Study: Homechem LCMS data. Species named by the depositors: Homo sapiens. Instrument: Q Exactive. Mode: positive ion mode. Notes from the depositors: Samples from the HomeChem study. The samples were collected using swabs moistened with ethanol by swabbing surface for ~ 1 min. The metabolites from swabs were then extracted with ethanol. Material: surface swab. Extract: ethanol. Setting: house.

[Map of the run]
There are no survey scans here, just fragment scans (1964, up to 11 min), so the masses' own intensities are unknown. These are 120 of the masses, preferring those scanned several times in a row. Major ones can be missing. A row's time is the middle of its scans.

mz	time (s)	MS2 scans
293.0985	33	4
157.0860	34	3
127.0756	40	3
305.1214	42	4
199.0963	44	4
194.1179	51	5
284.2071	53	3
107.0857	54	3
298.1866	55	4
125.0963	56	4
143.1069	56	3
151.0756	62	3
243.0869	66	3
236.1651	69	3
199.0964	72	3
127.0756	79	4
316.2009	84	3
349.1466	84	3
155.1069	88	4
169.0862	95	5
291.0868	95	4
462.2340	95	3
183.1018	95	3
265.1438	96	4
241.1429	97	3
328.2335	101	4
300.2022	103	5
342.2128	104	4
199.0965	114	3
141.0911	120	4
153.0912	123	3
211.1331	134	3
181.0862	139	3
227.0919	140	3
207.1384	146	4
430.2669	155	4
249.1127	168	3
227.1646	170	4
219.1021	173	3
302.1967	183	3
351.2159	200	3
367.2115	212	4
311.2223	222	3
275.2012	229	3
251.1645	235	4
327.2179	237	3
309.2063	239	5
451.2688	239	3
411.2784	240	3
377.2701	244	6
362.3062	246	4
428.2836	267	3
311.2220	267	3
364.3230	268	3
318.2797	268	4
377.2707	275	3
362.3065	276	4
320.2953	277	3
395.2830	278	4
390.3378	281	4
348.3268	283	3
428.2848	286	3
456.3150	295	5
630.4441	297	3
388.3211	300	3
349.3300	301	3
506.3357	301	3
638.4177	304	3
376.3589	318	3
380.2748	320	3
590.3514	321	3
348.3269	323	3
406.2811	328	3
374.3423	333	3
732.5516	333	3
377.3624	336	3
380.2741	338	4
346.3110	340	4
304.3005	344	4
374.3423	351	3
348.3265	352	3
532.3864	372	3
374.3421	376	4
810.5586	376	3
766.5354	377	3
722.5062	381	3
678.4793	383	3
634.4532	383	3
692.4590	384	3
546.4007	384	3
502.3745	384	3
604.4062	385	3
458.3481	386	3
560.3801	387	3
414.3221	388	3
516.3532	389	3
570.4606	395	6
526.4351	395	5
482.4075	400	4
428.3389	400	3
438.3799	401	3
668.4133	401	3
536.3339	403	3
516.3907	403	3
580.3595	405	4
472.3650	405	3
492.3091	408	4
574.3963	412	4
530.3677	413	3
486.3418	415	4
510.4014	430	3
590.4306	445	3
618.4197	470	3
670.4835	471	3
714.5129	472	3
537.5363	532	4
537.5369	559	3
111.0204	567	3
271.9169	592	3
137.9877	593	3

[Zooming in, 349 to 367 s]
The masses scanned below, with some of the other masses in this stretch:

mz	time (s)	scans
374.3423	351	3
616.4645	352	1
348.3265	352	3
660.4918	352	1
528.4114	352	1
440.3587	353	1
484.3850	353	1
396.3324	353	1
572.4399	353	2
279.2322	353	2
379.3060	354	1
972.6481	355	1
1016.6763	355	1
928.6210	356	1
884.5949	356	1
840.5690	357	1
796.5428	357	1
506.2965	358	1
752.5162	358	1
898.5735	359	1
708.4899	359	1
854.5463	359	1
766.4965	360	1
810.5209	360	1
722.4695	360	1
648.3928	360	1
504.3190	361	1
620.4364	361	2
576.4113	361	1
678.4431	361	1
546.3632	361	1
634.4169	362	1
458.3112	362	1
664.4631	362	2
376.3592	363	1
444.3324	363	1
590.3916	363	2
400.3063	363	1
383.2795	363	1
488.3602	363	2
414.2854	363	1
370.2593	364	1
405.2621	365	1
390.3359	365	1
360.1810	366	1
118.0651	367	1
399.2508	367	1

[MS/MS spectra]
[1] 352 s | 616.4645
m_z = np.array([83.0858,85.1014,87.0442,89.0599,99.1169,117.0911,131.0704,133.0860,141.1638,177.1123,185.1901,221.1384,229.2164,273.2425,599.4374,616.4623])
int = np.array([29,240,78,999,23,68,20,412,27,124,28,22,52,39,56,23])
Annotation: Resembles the [M+NH4]+ spectrum of Polidocanol (CCCCCCCCCCCCOCCOCCOCCOCCOCCOCCOCCOCCOCCO, m/z 600.4681); the precursor differs by +O. So [M+NH4]+ of C30H62O11. Likely change: an extra oxygen (hydroxylated or oxidized form). The link is tentative.
Peak assignments: m/z 83.0858 C6H11+ | m/z 85.1014 C6H13+ | m/z 87.0442 C4H7O2+ | m/z 89.0599 C4H9O2+ | m/z 99.1169 C7H15+ | m/z 117.0911 C6H13O2+ | m/z 131.0704 C6H11O3+ | m/z 133.0860 C6H13O3+ | m/z 177.1123 C8H17O4+ | m/z 185.1901 C12H25O+ | m/z 221.1384 C10H21O5+ | m/z 229.2164 C14H29O2+ | m/z 273.2425 C16H33O3+ | m/z 599.4374 C30H63O11+ | m/z 616.4623 precursor

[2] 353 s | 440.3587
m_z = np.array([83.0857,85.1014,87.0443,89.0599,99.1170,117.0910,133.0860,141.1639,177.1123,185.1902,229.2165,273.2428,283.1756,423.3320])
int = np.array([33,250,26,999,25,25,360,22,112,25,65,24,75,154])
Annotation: Ion C22H50NO7+, likely [M+NH4]+ of C22H46O7; structure open. Likely class: Organooxygen compounds.
Peak assignments: m/z 85.1014 C6H13+ | m/z 89.0599 C4H9O2+ | m/z 133.0860 C6H13O3+ | m/z 177.1123 C8H17O4+ | m/z 229.2165 C14H29O2+ | m/z 283.1756 C12H27O7+ | m/z 423.3320 C22H47O7+
Chance of each structure for C22H46O7 [M+NH4]+: CCCCCCCCCCOCCOCCOCCOCCOCCOCCO, p=45% | CC(C)CCCCCCCOCCOCCOCCOCCOCCOCCO, p=6% | other, p=49%

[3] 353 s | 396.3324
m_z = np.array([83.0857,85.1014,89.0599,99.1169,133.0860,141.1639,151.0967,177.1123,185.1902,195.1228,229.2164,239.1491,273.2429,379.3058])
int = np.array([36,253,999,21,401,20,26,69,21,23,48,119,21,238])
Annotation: Tentatively 2-[2-[2-[2-(2-decoxyethoxy)ethoxy]ethoxy]ethoxy]ethanol, CCCCCCCCCCOCCOCCOCCOCCOCCO or a related isomer (C20H42O6, [M+NH4]+). Likely class: Organooxygen compounds.
Peak assignments: m/z 85.1014 C6H13+ | m/z 89.0599 C4H9O2+ | m/z 133.0860 C6H13O3+ | m/z 177.1123 C8H17O4+ | m/z 239.1491 C10H23O6+ | m/z 379.3058 C20H43O6+

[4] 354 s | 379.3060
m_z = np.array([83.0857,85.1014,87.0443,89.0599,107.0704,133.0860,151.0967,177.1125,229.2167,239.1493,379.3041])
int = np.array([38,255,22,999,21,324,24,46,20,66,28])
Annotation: Appears at about the same time as scan 3, and together they fit one molecule, C20H42O6, as [M+NH4]+ there and [M+H]+ here. So this ion is probably C20H43O6+.
Peak assignments: m/z 85.1014 C6H13+ | m/z 89.0599 C4H9O2+ | m/z 133.0860 C6H13O3+ | m/z 177.1125 C8H17O4+ | m/z 239.1493 C10H23O6+ | m/z 379.3041 precursor

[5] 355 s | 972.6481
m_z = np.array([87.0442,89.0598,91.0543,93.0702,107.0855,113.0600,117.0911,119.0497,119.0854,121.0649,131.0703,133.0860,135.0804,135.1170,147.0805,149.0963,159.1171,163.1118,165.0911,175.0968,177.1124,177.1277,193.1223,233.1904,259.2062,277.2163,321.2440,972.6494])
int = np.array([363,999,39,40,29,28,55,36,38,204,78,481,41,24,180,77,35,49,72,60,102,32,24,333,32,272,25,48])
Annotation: Ion C48H94NO18+, likely [M+NH4]+ of C48H90O18; structure open.
Peak assignments: m/z 87.0442 C4H7O2+ | m/z 89.0598 C4H9O2+ | m/z 93.0702 C7H9+ | m/z 117.0911 C6H13O2+ | m/z 121.0649 C8H9O+ | m/z 131.0703 C6H11O3+ | m/z 133.0860 C6H13O3+ | m/z 135.0804 C9H11O+ | m/z 147.0805 C10H11O+ | m/z 149.0963 C10H13O+ | m/z 163.1118 C11H15O+ | m/z 165.0911 C10H13O2+ | m/z 175.0968 C8H15O4+ | m/z 177.1124 C8H17O4+ | m/z 233.1904 C16H25O+ | m/z 277.2163 C18H29O2+ | m/z 972.6494 precursor
Chance of each structure for C48H90O18 [M+NH4]+: CC(C)(C)CC(C)(C)c1ccc(OCCOCCOCCOCCOCCOCCOCCOCCOCCOCCOCCOCCOCCOCCOCCOCCOCCO)cc1, p=41% | CCCCCCCCc1ccc(OCCOCCOCCOCCOCCOCCOCCOCCOCCOCCOCCOCCOCCOCCOCCOCCOCCO)cc1, p=9% | other, p=50%

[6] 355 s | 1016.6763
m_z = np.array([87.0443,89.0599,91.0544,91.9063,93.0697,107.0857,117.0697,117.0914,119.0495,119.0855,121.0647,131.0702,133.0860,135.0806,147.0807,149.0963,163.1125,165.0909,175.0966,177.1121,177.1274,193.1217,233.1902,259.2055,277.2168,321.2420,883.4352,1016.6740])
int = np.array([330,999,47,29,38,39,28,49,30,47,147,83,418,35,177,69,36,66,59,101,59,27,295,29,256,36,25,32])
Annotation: Ion C50H98NO19+, likely [M+NH4]+ of C50H94O19; structure open.
Peak assignments: m/z 87.0443 C4H7O2+ | m/z 89.0599 C4H9O2+ | m/z 91.0544 C7H7+ | m/z 117.0914 C6H13O2+ | m/z 119.0855 C9H11+ | m/z 121.0647 C8H9O+ | m/z 131.0702 C6H11O3+ | m/z 133.0860 C6H13O3+ | m/z 147.0807 C10H11O+ | m/z 149.0963 C10H13O+ | m/z 165.0909 C10H13O2+ | m/z 175.0966 C8H15O4+ | m/z 177.1121 C8H17O4+ | m/z 177.1274 C12H17O+ | m/z 233.1902 C16H25O+ | m/z 277.2168 C18H29O2+ | m/z 1016.6740 precursor
Chance of each structure for C50H94O19 [M+NH4]+: CC(C)(C)CC(C)(C)c1ccc(OCCOCCOCCOCCOCCOCCOCCOCCOCCOCCOCCOCCOCCOCCOCCOCCOCCOCCO)cc1, p=48% | CCCCCCCCc1ccc(OCCOCCOCCOCCOCCOCCOCCOCCOCCOCCOCCOCCOCCOCCOCCOCCOCCOCCO)cc1, p=21% | other, p=31%

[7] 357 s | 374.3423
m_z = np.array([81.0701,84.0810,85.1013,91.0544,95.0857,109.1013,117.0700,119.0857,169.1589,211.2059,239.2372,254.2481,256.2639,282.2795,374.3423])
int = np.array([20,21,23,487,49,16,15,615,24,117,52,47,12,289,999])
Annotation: Ion C25H44NO+, likely [M+H]+ of C25H43NO; structure open.
Peak assignments: m/z 91.0544 C7H7+ | m/z 95.0857 C7H11+ | m/z 119.0857 C9H11+ | m/z 211.2059 C14H27O+ | m/z 239.2372 C16H31O+ | m/z 254.2481 C16H32NO+ | m/z 282.2795 C18H36NO+ | m/z 374.3423 precursor
Chance of each structure for C25H43NO [M+H]+: CCCCCCCCCCCCCCCC(=O)NC(C)Cc1ccccc1 (in silico), p=18% | CCCCCCCCCCCCCCCC(=O)NCC(C)c1ccccc1 (in silico), p=3% | other, p=79%

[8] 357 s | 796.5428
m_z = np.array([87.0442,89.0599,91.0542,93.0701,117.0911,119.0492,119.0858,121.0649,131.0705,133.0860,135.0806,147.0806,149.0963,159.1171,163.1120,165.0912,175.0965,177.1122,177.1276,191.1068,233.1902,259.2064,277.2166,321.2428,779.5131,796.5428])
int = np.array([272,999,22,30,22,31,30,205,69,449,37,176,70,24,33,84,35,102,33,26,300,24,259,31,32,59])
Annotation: Ion C40H78NO14+, likely [M+NH4]+ of C40H74O14; structure open. Likely class: Benzene and substituted derivatives.
Peak assignments: m/z 87.0442 C4H7O2+ | m/z 89.0599 C4H9O2+ | m/z 121.0649 C8H9O+ | m/z 131.0705 C6H11O3+ | m/z 133.0860 C6H13O3+ | m/z 147.0806 C10H11O+ | m/z 149.0963 C10H13O+ | m/z 165.0912 C10H13O2+ | m/z 177.1122 C8H17O4+ | m/z 233.1902 C16H25O+ | m/z 277.2166 C18H29O2+ | m/z 796.5428 precursor
Chance of each structure for C40H74O14 [M+NH4]+: Triton X-100.13, CC(C)(C)CC(C)(C)c1ccc(OCCOCCOCCOCCOCCOCCOCCOCCOCCOCCOCCOCCOCCO)cc1, p=48% | CCCCCCCCc1ccc(OCCOCCOCCOCCOCCOCCOCCOCCOCCOCCOCCOCCOCCO)cc1, p=15% | other, p=37%

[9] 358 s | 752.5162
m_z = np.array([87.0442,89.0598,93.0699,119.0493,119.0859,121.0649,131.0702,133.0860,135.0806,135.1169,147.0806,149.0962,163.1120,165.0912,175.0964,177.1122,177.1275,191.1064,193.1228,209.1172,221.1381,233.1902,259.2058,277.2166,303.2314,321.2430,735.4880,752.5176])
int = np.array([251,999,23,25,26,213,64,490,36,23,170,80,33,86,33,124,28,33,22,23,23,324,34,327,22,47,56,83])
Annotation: Ion C38H74NO13+, likely [M+NH4]+ of C38H70O13; structure open.
Peak assignments: m/z 87.0442 C4H7O2+ | m/z 89.0598 C4H9O2+ | m/z 121.0649 C8H9O+ | m/z 131.0702 C6H11O3+ | m/z 133.0860 C6H13O3+ | m/z 147.0806 C10H11O+ | m/z 149.0962 C10H13O+ | m/z 165.0912 C10H13O2+ | m/z 177.1122 C8H17O4+ | m/z 233.1902 C16H25O+ | m/z 277.2166 C18H29O2+ | m/z 321.2430 C20H33O3+ | m/z 735.4880 C38H71O13+ | m/z 752.5176 precursor
Chance of each structure for C38H70O13 [M+NH4]+: CC(C)(C)CC(C)(C)c1ccc(OCCOCCOCCOCCOCCOCCOCCOCCOCCOCCOCCOCCO)cc1, p=48% | CCCCCCCCc1ccc(OCCOCCOCCOCCOCCOCCOCCOCCOCCOCCOCCOCCO)cc1, p=12% | other, p=40%

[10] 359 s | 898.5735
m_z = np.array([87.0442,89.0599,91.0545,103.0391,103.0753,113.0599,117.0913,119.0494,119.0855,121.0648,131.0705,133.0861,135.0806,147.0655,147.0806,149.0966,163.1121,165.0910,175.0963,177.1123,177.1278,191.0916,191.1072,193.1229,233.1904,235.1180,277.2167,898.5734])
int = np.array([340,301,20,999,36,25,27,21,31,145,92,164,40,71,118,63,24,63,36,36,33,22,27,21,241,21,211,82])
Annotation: Ion C44H84NO17+, likely [M+NH4]+ of C44H80O17; structure open. This scan alone may not settle the call.
Peak assignments: m/z 87.0442 C4H7O2+ | m/z 89.0599 C4H9O2+ | m/z 103.0391 C4H7O3+ | m/z 121.0648 C8H9O+ | m/z 131.0705 C6H11O3+ | m/z 133.0861 C6H13O3+ | m/z 135.0806 C9H11O+ | m/z 147.0655 C6H11O4+ | m/z 147.0806 C10H11O+ | m/z 149.0966 C10H13O+ | m/z 165.0910 C10H13O2+ | m/z 233.1904 C16H25O+ | m/z 277.2167 C18H29O2+ | m/z 898.5734 precursor
Chance of each structure for C44H80O17 [M+NH4]+: CCCCCCCCc1ccc(OCCOCCOCCOCCOCCOCCOCCOCCOCCOCCOCCOCCOCCOCCOCC(=O)O)cc1, p=24% | CC(C)(C)CC(C)(C)c1ccc(OCCOCCOCCOCCOCCOCCOCCOCCOCCOCCOCCOCCOCCOCCOCC(=O)O)cc1 (in silico), p=8% | other, p=68%

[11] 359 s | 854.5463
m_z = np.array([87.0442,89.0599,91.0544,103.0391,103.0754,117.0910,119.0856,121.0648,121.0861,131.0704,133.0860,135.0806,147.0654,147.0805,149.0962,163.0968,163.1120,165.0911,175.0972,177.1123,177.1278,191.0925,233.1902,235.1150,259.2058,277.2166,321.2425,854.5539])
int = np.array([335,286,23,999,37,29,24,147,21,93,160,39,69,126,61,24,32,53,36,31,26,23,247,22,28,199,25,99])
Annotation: Fragments with one fitting formula: 149.0962 C10H13O+, 133.0860 C6H13O3+, 131.0704 C6H11O3+, 121.0648 C8H9O+, 103.0391 C4H7O3+, 89.0599 C4H9O2+, 87.0442 C4H7O2+. Often a marker: 133.0860 (polyethylene glycol unit), 89.0599 (polyethylene glycol unit); isomers are possible.

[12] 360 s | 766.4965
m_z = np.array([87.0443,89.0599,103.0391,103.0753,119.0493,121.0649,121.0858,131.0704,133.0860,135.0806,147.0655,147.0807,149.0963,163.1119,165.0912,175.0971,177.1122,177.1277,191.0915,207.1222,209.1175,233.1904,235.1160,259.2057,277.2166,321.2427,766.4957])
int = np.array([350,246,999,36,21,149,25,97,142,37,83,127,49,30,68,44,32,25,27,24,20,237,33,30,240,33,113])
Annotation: Ion C38H72NO14+, likely [M+NH4]+ of C38H68O14; structure open.
Peak assignments: m/z 87.0443 C4H7O2+ | m/z 89.0599 C4H9O2+ | m/z 103.0391 C4H7O3+ | m/z 121.0649 C8H9O+ | m/z 131.0704 C6H11O3+ | m/z 133.0860 C6H13O3+ | m/z 147.0655 C6H11O4+ | m/z 147.0807 C10H11O+ | m/z 149.0963 C10H13O+ | m/z 165.0912 C10H13O2+ | m/z 175.0971 C8H15O4+ | m/z 233.1904 C16H25O+ | m/z 277.2166 C18H29O2+ | m/z 766.4957 precursor
Chance of each structure for C38H68O14 [M+NH4]+: CCCCCCCCc1ccc(OCCOCCOCCOCCOCCOCCOCCOCCOCCOCCOCCOCC(=O)O)cc1, p=20% | CC(C)(C)CC(C)(C)c1ccc(OCCOCCOCCOCCOCCOCCOCCOCCOCCOCCOCCOCC(=O)O)cc1 (in silico), p=13% | other, p=67%

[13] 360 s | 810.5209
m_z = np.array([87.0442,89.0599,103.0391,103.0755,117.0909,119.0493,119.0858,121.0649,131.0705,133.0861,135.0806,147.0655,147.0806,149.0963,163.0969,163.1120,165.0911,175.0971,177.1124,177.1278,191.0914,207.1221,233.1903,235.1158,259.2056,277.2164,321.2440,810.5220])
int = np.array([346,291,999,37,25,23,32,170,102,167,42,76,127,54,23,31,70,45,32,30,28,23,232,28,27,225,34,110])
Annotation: Ion C40H76NO15+, likely [M+NH4]+ of C40H72O15; structure open.
Peak assignments: m/z 87.0442 C4H7O2+ | m/z 89.0599 C4H9O2+ | m/z 103.0391 C4H7O3+ | m/z 121.0649 C8H9O+ | m/z 131.0705 C6H11O3+ | m/z 133.0861 C6H13O3+ | m/z 135.0806 C9H11O+ | m/z 147.0655 C6H11O4+ | m/z 147.0806 C10H11O+ | m/z 149.0963 C10H13O+ | m/z 165.0911 C10H13O2+ | m/z 175.0971 C8H15O4+ | m/z 233.1903 C16H25O+ | m/z 277.2164 C18H29O2+ | m/z 810.5220 precursor
Chance of each structure for C40H72O15 [M+NH4]+: CCCCCCCCc1ccc(OCCOCCOCCOCCOCCOCCOCCOCCOCCOCCOCCOCCOCC(=O)O)cc1, p=25% | CC(C)(C)CC(C)(C)c1ccc(OCCOCCOCCOCCOCCOCCOCCOCCOCCOCCOCCOCCOCC(=O)O)cc1 (in silico), p=13% | other, p=62%

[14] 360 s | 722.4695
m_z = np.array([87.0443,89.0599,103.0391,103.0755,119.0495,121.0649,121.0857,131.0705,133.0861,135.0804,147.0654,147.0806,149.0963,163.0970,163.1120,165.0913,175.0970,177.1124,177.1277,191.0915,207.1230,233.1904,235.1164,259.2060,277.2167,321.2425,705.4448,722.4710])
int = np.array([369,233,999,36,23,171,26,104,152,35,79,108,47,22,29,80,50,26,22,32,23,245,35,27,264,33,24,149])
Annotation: Ion C36H68NO13+, likely [M+NH4]+ of C36H64O13; structure open.
Peak assignments: m/z 87.0443 C4H7O2+ | m/z 89.0599 C4H9O2+ | m/z 103.0391 C4H7O3+ | m/z 121.0649 C8H9O+ | m/z 131.0705 C6H11O3+ | m/z 133.0861 C6H13O3+ | m/z 147.0654 C6H11O4+ | m/z 147.0806 C10H11O+ | m/z 149.0963 C10H13O+ | m/z 165.0913 C10H13O2+ | m/z 175.0970 C8H15O4+ | m/z 233.1904 C16H25O+ | m/z 277.2167 C18H29O2+ | m/z 722.4710 precursor
Chance of each structure for C36H64O13 [M+NH4]+: CC(C)(C)CC(C)(C)c1ccc(OCCOCCOCCOCCOCCOCCOCCOCCOCCOCCOCC(=O)O)cc1, p=49% | CCCCCCCCc1ccc(OCCOCCOCCOCCOCCOCCOCCOCCOCCOCCOCC(=O)O)cc1, p=27% | other, p=24%

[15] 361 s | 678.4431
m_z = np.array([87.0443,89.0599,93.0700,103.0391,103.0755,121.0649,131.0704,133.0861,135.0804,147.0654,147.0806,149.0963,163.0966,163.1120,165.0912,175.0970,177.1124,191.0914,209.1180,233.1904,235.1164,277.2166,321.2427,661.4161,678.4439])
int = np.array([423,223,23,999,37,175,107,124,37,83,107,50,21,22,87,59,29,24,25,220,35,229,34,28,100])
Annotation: Ion C34H64NO12+, likely [M+NH4]+ of C34H60O12; structure open.
Peak assignments: m/z 87.0443 C4H7O2+ | m/z 89.0599 C4H9O2+ | m/z 103.0391 C4H7O3+ | m/z 121.0649 C8H9O+ | m/z 131.0704 C6H11O3+ | m/z 133.0861 C6H13O3+ | m/z 147.0654 C6H11O4+ | m/z 147.0806 C10H11O+ | m/z 149.0963 C10H13O+ | m/z 165.0912 C10H13O2+ | m/z 175.0970 C8H15O4+ | m/z 233.1904 C16H25O+ | m/z 277.2166 C18H29O2+ | m/z 678.4439 precursor
Chance of each structure for C34H60O12 [M+NH4]+: CC(C)(C)CC(C)(C)c1ccc(OCCOCCOCCOCCOCCOCCOCCOCCOCCOCC(=O)O)cc1 (in silico), p=13% | CCCCCCCCc1ccc(OCCOCCOCCOCCOCCOCCOCCOCCOCCOCC(=O)O)cc1, p=9% | other, p=78%

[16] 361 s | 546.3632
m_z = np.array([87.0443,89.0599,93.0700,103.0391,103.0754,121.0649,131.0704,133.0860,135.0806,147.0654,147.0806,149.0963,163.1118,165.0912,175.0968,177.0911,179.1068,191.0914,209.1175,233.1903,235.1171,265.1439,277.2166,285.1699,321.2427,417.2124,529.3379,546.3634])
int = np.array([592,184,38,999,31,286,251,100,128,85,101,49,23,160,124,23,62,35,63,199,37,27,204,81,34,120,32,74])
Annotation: Ion C28H52NO9+, likely [M+NH4]+ of C28H48O9; structure open. Likely class: Benzene and substituted derivatives.
Peak assignments: m/z 87.0443 C4H7O2+ | m/z 89.0599 C4H9O2+ | m/z 103.0391 C4H7O3+ | m/z 121.0649 C8H9O+ | m/z 131.0704 C6H11O3+ | m/z 133.0860 C6H13O3+ | m/z 135.0806 C9H11O+ | m/z 147.0654 C6H11O4+ | m/z 147.0806 C10H11O+ | m/z 149.0963 C10H13O+ | m/z 165.0912 C10H13O2+ | m/z 175.0968 C8H15O4+ | m/z 179.1068 C11H15O2+ | m/z 209.1175 C12H17O3+ | m/z 233.1903 C16H25O+ | m/z 277.2166 C18H29O2+ | m/z 285.1699 C15H25O5+ | m/z 417.2124 C20H33O9+ | m/z 546.3634 precursor
Chance of each structure for C28H48O9 [M+NH4]+: CC(C)(C)CC(C)(C)c1ccc(OCCOCCOCCOCCOCCOCCOCC(=O)O)cc1 (in silico), p=22% | CCCCCCCCc1ccc(OCCOCCOCCOCCOCCOCCOCC(=O)O)cc1, p=6% | other, p=72%

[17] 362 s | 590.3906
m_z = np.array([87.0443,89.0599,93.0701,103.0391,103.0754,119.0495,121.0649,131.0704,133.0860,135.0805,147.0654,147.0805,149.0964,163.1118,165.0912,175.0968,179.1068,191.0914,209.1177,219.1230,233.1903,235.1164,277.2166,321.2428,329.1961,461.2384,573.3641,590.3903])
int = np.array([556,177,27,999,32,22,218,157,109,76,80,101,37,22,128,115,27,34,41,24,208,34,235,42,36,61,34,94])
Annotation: Ion C30H56NO10+, likely [M+NH4]+ of C30H52O10; structure open. Likely class: Benzene and substituted derivatives.
Peak assignments: m/z 87.0443 C4H7O2+ | m/z 89.0599 C4H9O2+ | m/z 103.0391 C4H7O3+ | m/z 121.0649 C8H9O+ | m/z 131.0704 C6H11O3+ | m/z 133.0860 C6H13O3+ | m/z 135.0805 C9H11O+ | m/z 147.0654 C6H11O4+ | m/z 147.0805 C10H11O+ | m/z 165.0912 C10H13O2+ | m/z 175.0968 C8H15O4+ | m/z 209.1177 C12H17O3+ | m/z 233.1903 C16H25O+ | m/z 277.2166 C18H29O2+ | m/z 321.2428 C20H33O3+ | m/z 461.2384 C22H37O10+ | m/z 590.3903 precursor
Chance of each structure for C30H52O10 [M+NH4]+: CC(C)(C)CC(C)(C)c1ccc(OCCOCCOCCOCCOCCOCCOCCOCC(=O)O)cc1 (in silico), p=18% | CCCCCCCCc1ccc(OCCOCCOCCOCCOCCOCCOCCOCC(=O)O)cc1, p=7% | other, p=75%

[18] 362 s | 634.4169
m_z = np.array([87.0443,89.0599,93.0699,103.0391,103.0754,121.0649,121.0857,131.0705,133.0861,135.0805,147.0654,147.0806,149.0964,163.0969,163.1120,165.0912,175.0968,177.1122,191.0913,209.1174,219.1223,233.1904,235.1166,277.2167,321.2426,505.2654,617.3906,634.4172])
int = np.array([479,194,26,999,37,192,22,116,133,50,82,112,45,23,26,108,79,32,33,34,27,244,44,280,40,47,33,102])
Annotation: Ion C32H60NO11+, likely [M+NH4]+ of C32H56O11; structure open. Likely class: Benzene and substituted derivatives.
Peak assignments: m/z 87.0443 C4H7O2+ | m/z 89.0599 C4H9O2+ | m/z 103.0391 C4H7O3+ | m/z 121.0649 C8H9O+ | m/z 131.0705 C6H11O3+ | m/z 133.0861 C6H13O3+ | m/z 135.0805 C9H11O+ | m/z 147.0654 C6H11O4+ | m/z 147.0806 C10H11O+ | m/z 149.0964 C10H13O+ | m/z 165.0912 C10H13O2+ | m/z 175.0968 C8H15O4+ | m/z 233.1904 C16H25O+ | m/z 277.2167 C18H29O2+ | m/z 321.2426 C20H33O3+ | m/z 505.2654 C24H41O11+ | m/z 634.4172 precursor
Chance of each structure for C32H56O11 [M+NH4]+: CC(C)(C)CC(C)(C)c1ccc(OCCOCCOCCOCCOCCOCCOCCOCCOCC(=O)O)cc1 (in silico), p=9% | CCCCCCCCc1ccccc1OCCOCCOCCOCCOCCOCCOCCOCCOCC(=O)O, p=6% | CCCCCCCCc1ccc(OCCOCCOCCOCCOCCOCCOCCOCCOCC(=O)O)cc1, p=3% | other, p=82%

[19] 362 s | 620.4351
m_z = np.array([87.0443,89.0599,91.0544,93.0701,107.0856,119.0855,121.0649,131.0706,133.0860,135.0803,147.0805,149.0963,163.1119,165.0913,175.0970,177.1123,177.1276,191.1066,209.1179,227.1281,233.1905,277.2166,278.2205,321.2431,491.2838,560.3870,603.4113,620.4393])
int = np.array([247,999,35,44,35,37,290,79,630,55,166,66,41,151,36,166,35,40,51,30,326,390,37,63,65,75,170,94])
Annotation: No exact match. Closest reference: Nonoxynol-9, CCCCCCCCCc1ccc(OCCOCCOCCOCCOCCOCCOCCOCCOCCO)cc1 ([M+NH4]+ 634.4525), shifted by -14.0157 (-CH2). That gives C32H58O10 ([M+NH4]+). Likely change: one CH2 fewer (demethylated form or lower homolog). The scaffold is a hypothesis.
Peak assignments: m/z 87.0443 C4H7O2+ | m/z 89.0599 C4H9O2+ | m/z 91.0544 C7H7+ | m/z 93.0701 C7H9+ | m/z 119.0855 C9H11+ | m/z 121.0649 C8H9O+ | m/z 131.0706 C6H11O3+ | m/z 133.0860 C6H13O3+ | m/z 135.0803 C9H11O+ | m/z 147.0805 C10H11O+ | m/z 149.0963 C10H13O+ | m/z 163.1119 C11H15O+ | m/z 165.0913 C10H13O2+ | m/z 175.0970 C8H15O4+ | m/z 177.1123 C8H17O4+ | m/z 191.1066 C12H15O2+ | m/z 209.1179 C12H17O3+ | m/z 233.1905 C16H25O+ | m/z 277.2166 C18H29O2+ | m/z 321.2431 C20H33O3+ | m/z 491.2838 C24H43O10+ | m/z 603.4113 C32H59O10+ | m/z 620.4393 precursor

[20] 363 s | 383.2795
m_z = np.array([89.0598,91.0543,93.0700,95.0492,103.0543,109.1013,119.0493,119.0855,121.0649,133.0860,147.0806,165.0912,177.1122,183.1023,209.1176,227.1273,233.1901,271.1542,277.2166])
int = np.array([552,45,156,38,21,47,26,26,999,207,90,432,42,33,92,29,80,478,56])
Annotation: [M+H]+ of C22H38O5, probably Triton X-45(n=4), CC(C)(C)CC(C)(C)c1ccc(OCCOCCOCCOCCO)cc1. Likely class: Benzene and substituted derivatives.
Peak assignments: m/z 91.0543 C7H7+ | m/z 93.0700 C7H9+ | m/z 109.1013 C8H13+ | m/z 121.0649 C8H9O+ | m/z 147.0806 C10H11O+ | m/z 165.0912 C10H13O2+ | m/z 209.1176 C12H17O3+ | m/z 233.1901 C16H25O+ (piece *CCOc1ccc(C(C)(C)CC(C)(C)C)cc1) | m/z 271.1542 C14H23O5+ (piece *c1ccc(OCCOCCOCCOCCO)cc1) | m/z 277.2166 C18H29O2+ (piece *CCOCCOc1ccc(C(C)(C)CC(C)(C)C)cc1)
Chance of each structure for C22H38O5 [M+H]+: Triton X-45(n=4), CC(C)(C)CC(C)(C)c1ccc(OCCOCCOCCOCCO)cc1, p=76% | other, p=24%

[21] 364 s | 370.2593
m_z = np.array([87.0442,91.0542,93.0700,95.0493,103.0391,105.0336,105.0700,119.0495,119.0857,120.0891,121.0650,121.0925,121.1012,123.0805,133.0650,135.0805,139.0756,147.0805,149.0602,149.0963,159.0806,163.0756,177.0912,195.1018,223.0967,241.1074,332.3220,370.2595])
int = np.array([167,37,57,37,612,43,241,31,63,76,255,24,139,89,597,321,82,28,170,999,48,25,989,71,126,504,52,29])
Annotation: Ion C20H36NO5+, likely [M+NH4]+ of C20H32O5; structure open.
Peak assignments: m/z 87.0442 C4H7O2+ | m/z 93.0700 C7H9+ | m/z 103.0391 C4H7O3+ | m/z 105.0336 C7H5O+ | m/z 105.0700 C8H9+ | m/z 119.0857 C9H11+ | m/z 121.0650 C8H9O+ | m/z 121.1012 C9H13+ | m/z 123.0805 C8H11O+ | m/z 133.0650 C9H9O+ | m/z 135.0805 C9H11O+ | m/z 139.0756 C8H11O2+ | m/z 149.0602 C9H9O2+ | m/z 149.0963 C10H13O+ | m/z 159.0806 C11H11O+ | m/z 177.0912 C11H13O2+ | m/z 195.1018 C11H15O3+ | m/z 241.1074 C12H17O5+ | m/z 370.2595 precursor
Chance of each structure for C20H32O5 [M+NH4]+: CC(C)(C)CC(C)(C)c1ccc(OCCOCCOCC(=O)O)cc1 (in silico), p=13% | CCCCCC(C)(C)c1ccc(OCCOCCOCC(=O)O)cc1, p=10% | 2-[2-[2-(4-octylphenoxy)ethoxy]ethoxy]acetic acid, CCCCCCCCc1ccc(OCCOCCOCC(=O)O)cc1, p=3% | other, p=74%

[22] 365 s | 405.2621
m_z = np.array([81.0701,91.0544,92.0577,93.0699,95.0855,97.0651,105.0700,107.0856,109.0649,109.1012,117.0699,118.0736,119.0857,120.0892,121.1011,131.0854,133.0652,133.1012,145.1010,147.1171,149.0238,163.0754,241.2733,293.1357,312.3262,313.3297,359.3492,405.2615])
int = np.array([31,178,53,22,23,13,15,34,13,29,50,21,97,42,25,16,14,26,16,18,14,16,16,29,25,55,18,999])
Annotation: Comes out with scan 20, and together they fit one molecule, C22H38O5, as [M+H]+ there and [M+Na]+ here. [M+Na]+ of C22H38O5, probably Triton X-45(n=4), CC(C)(C)CC(C)(C)c1ccc(OCCOCCOCCOCCO)cc1. Likely class: Benzene and substituted derivatives. This ion alone may not settle the call.
Peak assignments: m/z 81.0701 C6H9+ | m/z 91.0544 C7H7+ | m/z 93.0699 C7H9+ | m/z 95.0855 C7H11+ | m/z 97.0651 C6H9O+ | m/z 105.0700 C8H9+ | m/z 107.0856 C8H11+ | m/z 109.0649 C7H9O+ | m/z 109.1012 C8H13+ | m/z 117.0699 C9H9+ | m/z 119.0857 C9H11+ | m/z 121.1011 C9H13+ | m/z 131.0854 C10H11+ | m/z 133.0652 C9H9O+ | m/z 133.1012 C10H13+ | m/z 145.1010 C11H13+ | m/z 147.1171 C11H15+ | m/z 149.0238 C8H5O3+ | m/z 163.0754 C10H11O2+ | m/z 293.1357 C14H22NaO5+ | m/z 405.2615 precursor

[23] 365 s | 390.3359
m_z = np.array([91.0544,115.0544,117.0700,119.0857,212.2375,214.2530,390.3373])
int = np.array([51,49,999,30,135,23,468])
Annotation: Ion formula probably C25H44NO2+.
Peak assignments: m/z 91.0544 C7H7+ | m/z 115.0544 C9H7+ | m/z 117.0700 C9H9+ | m/z 212.2375 C14H30N+ | m/z 390.3373 precursor

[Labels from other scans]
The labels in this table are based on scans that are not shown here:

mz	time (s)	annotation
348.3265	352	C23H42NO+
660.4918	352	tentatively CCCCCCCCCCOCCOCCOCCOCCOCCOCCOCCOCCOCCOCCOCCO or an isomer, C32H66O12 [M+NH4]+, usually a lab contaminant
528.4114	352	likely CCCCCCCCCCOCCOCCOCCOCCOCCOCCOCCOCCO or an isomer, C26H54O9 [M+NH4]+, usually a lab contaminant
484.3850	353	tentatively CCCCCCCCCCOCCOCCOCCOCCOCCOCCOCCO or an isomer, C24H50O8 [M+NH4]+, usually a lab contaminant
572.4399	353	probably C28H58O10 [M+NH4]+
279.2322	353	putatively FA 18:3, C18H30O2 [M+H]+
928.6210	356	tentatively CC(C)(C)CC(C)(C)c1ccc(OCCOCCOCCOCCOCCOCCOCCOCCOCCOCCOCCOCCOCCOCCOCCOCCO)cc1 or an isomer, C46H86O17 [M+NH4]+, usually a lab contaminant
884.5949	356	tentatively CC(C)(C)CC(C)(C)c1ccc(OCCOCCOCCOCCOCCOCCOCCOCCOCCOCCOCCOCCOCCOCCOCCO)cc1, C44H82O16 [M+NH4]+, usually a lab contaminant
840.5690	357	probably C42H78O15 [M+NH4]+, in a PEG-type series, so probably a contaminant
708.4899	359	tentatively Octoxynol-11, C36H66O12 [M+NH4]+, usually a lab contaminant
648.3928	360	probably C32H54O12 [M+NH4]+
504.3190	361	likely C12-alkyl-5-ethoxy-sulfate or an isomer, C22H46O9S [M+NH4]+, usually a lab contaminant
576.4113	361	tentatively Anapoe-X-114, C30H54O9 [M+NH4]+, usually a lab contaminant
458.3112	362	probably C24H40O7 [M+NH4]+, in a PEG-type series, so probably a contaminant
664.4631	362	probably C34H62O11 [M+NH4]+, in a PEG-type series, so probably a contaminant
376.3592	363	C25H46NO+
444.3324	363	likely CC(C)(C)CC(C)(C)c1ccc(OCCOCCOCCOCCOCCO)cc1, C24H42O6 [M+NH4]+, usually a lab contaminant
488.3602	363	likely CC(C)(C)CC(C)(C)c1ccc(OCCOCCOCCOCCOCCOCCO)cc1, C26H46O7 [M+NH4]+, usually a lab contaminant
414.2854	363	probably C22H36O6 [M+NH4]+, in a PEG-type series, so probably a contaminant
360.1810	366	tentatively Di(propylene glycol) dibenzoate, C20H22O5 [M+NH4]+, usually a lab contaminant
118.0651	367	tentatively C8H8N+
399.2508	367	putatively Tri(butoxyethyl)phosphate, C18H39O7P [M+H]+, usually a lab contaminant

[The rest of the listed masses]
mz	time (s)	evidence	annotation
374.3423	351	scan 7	probably C25H43NO [M+H]+
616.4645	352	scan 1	probably C30H62O11 [M+NH4]+
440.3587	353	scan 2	probably C22H46O7 [M+NH4]+
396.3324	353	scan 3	tentatively 2-[2-[2-[2-(2-decoxyethoxy)ethoxy]ethoxy]ethoxy]ethanol or an isomer, C20H42O6 [M+NH4]+, usually a lab contaminant
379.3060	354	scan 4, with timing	probably [M+H]+ of the molecule that gives 396.3324 (C20H42O6), usually a lab contaminant
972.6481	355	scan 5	probably C48H90O18 [M+NH4]+, in a PEG-type series, so probably a contaminant
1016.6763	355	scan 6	probably C50H94O19 [M+NH4]+, in a PEG-type series, so probably a contaminant
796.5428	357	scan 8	probably C40H74O14 [M+NH4]+, in a PEG-type series, so probably a contaminant
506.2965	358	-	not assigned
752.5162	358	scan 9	probably C38H70O13 [M+NH4]+, in a PEG-type series, so probably a contaminant
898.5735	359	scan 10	probably C44H80O17 [M+NH4]+, in a PEG-type series, so probably a contaminant
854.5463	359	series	likely a PEG-type polymer or detergent, in a series 44.026 Da apart in neutral mass
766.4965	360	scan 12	probably C38H68O14 [M+NH4]+, in a PEG-type series, so probably a contaminant
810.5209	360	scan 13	probably C40H72O15 [M+NH4]+, in a PEG-type series, so probably a contaminant
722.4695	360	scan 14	probably C36H64O13 [M+NH4]+, in a PEG-type series, so probably a contaminant
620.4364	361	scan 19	probably C32H58O10 [M+NH4]+, in a PEG-type series, so probably a contaminant
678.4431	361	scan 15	probably C34H60O12 [M+NH4]+, in a PEG-type series, so probably a contaminant
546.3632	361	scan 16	probably C28H48O9 [M+NH4]+, in a PEG-type series, so probably a contaminant
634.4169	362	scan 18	probably C32H56O11 [M+NH4]+, in a PEG-type series, so probably a contaminant
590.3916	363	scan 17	probably C30H52O10 [M+NH4]+, in a PEG-type series, so probably a contaminant
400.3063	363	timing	probably [M+NH4]+ of the molecule that gives 383.2795 (likely Triton X-45(n=4)), usually a lab contaminant
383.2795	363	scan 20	likely Triton X-45(n=4), C22H38O5 [M+H]+, usually a lab contaminant
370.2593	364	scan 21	probably C20H32O5 [M+NH4]+, in a PEG-type series, so probably a contaminant
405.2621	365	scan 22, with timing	probably [M+Na]+ of the molecule that gives 383.2795 (likely Triton X-45(n=4)), usually a lab contaminant
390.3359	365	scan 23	tentatively C25H44NO2+

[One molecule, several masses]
- At 353 s, 2 masses probably come from one molecule, tentatively 2-[2-[2-[2-(2-decoxyethoxy)ethoxy]ethoxy]ethoxy]ethanol or an isomer (C20H42O6), usually a lab contaminant: 396.3324 [M+NH4]+ and 379.3060 [M+H]+.
- At 363 s, 3 masses probably come from one molecule, likely Triton X-45(n=4) (C22H38O5), usually a lab contaminant: 383.2795 [M+H]+, 405.2621 [M+Na]+ and 400.3063 [M+NH4]+.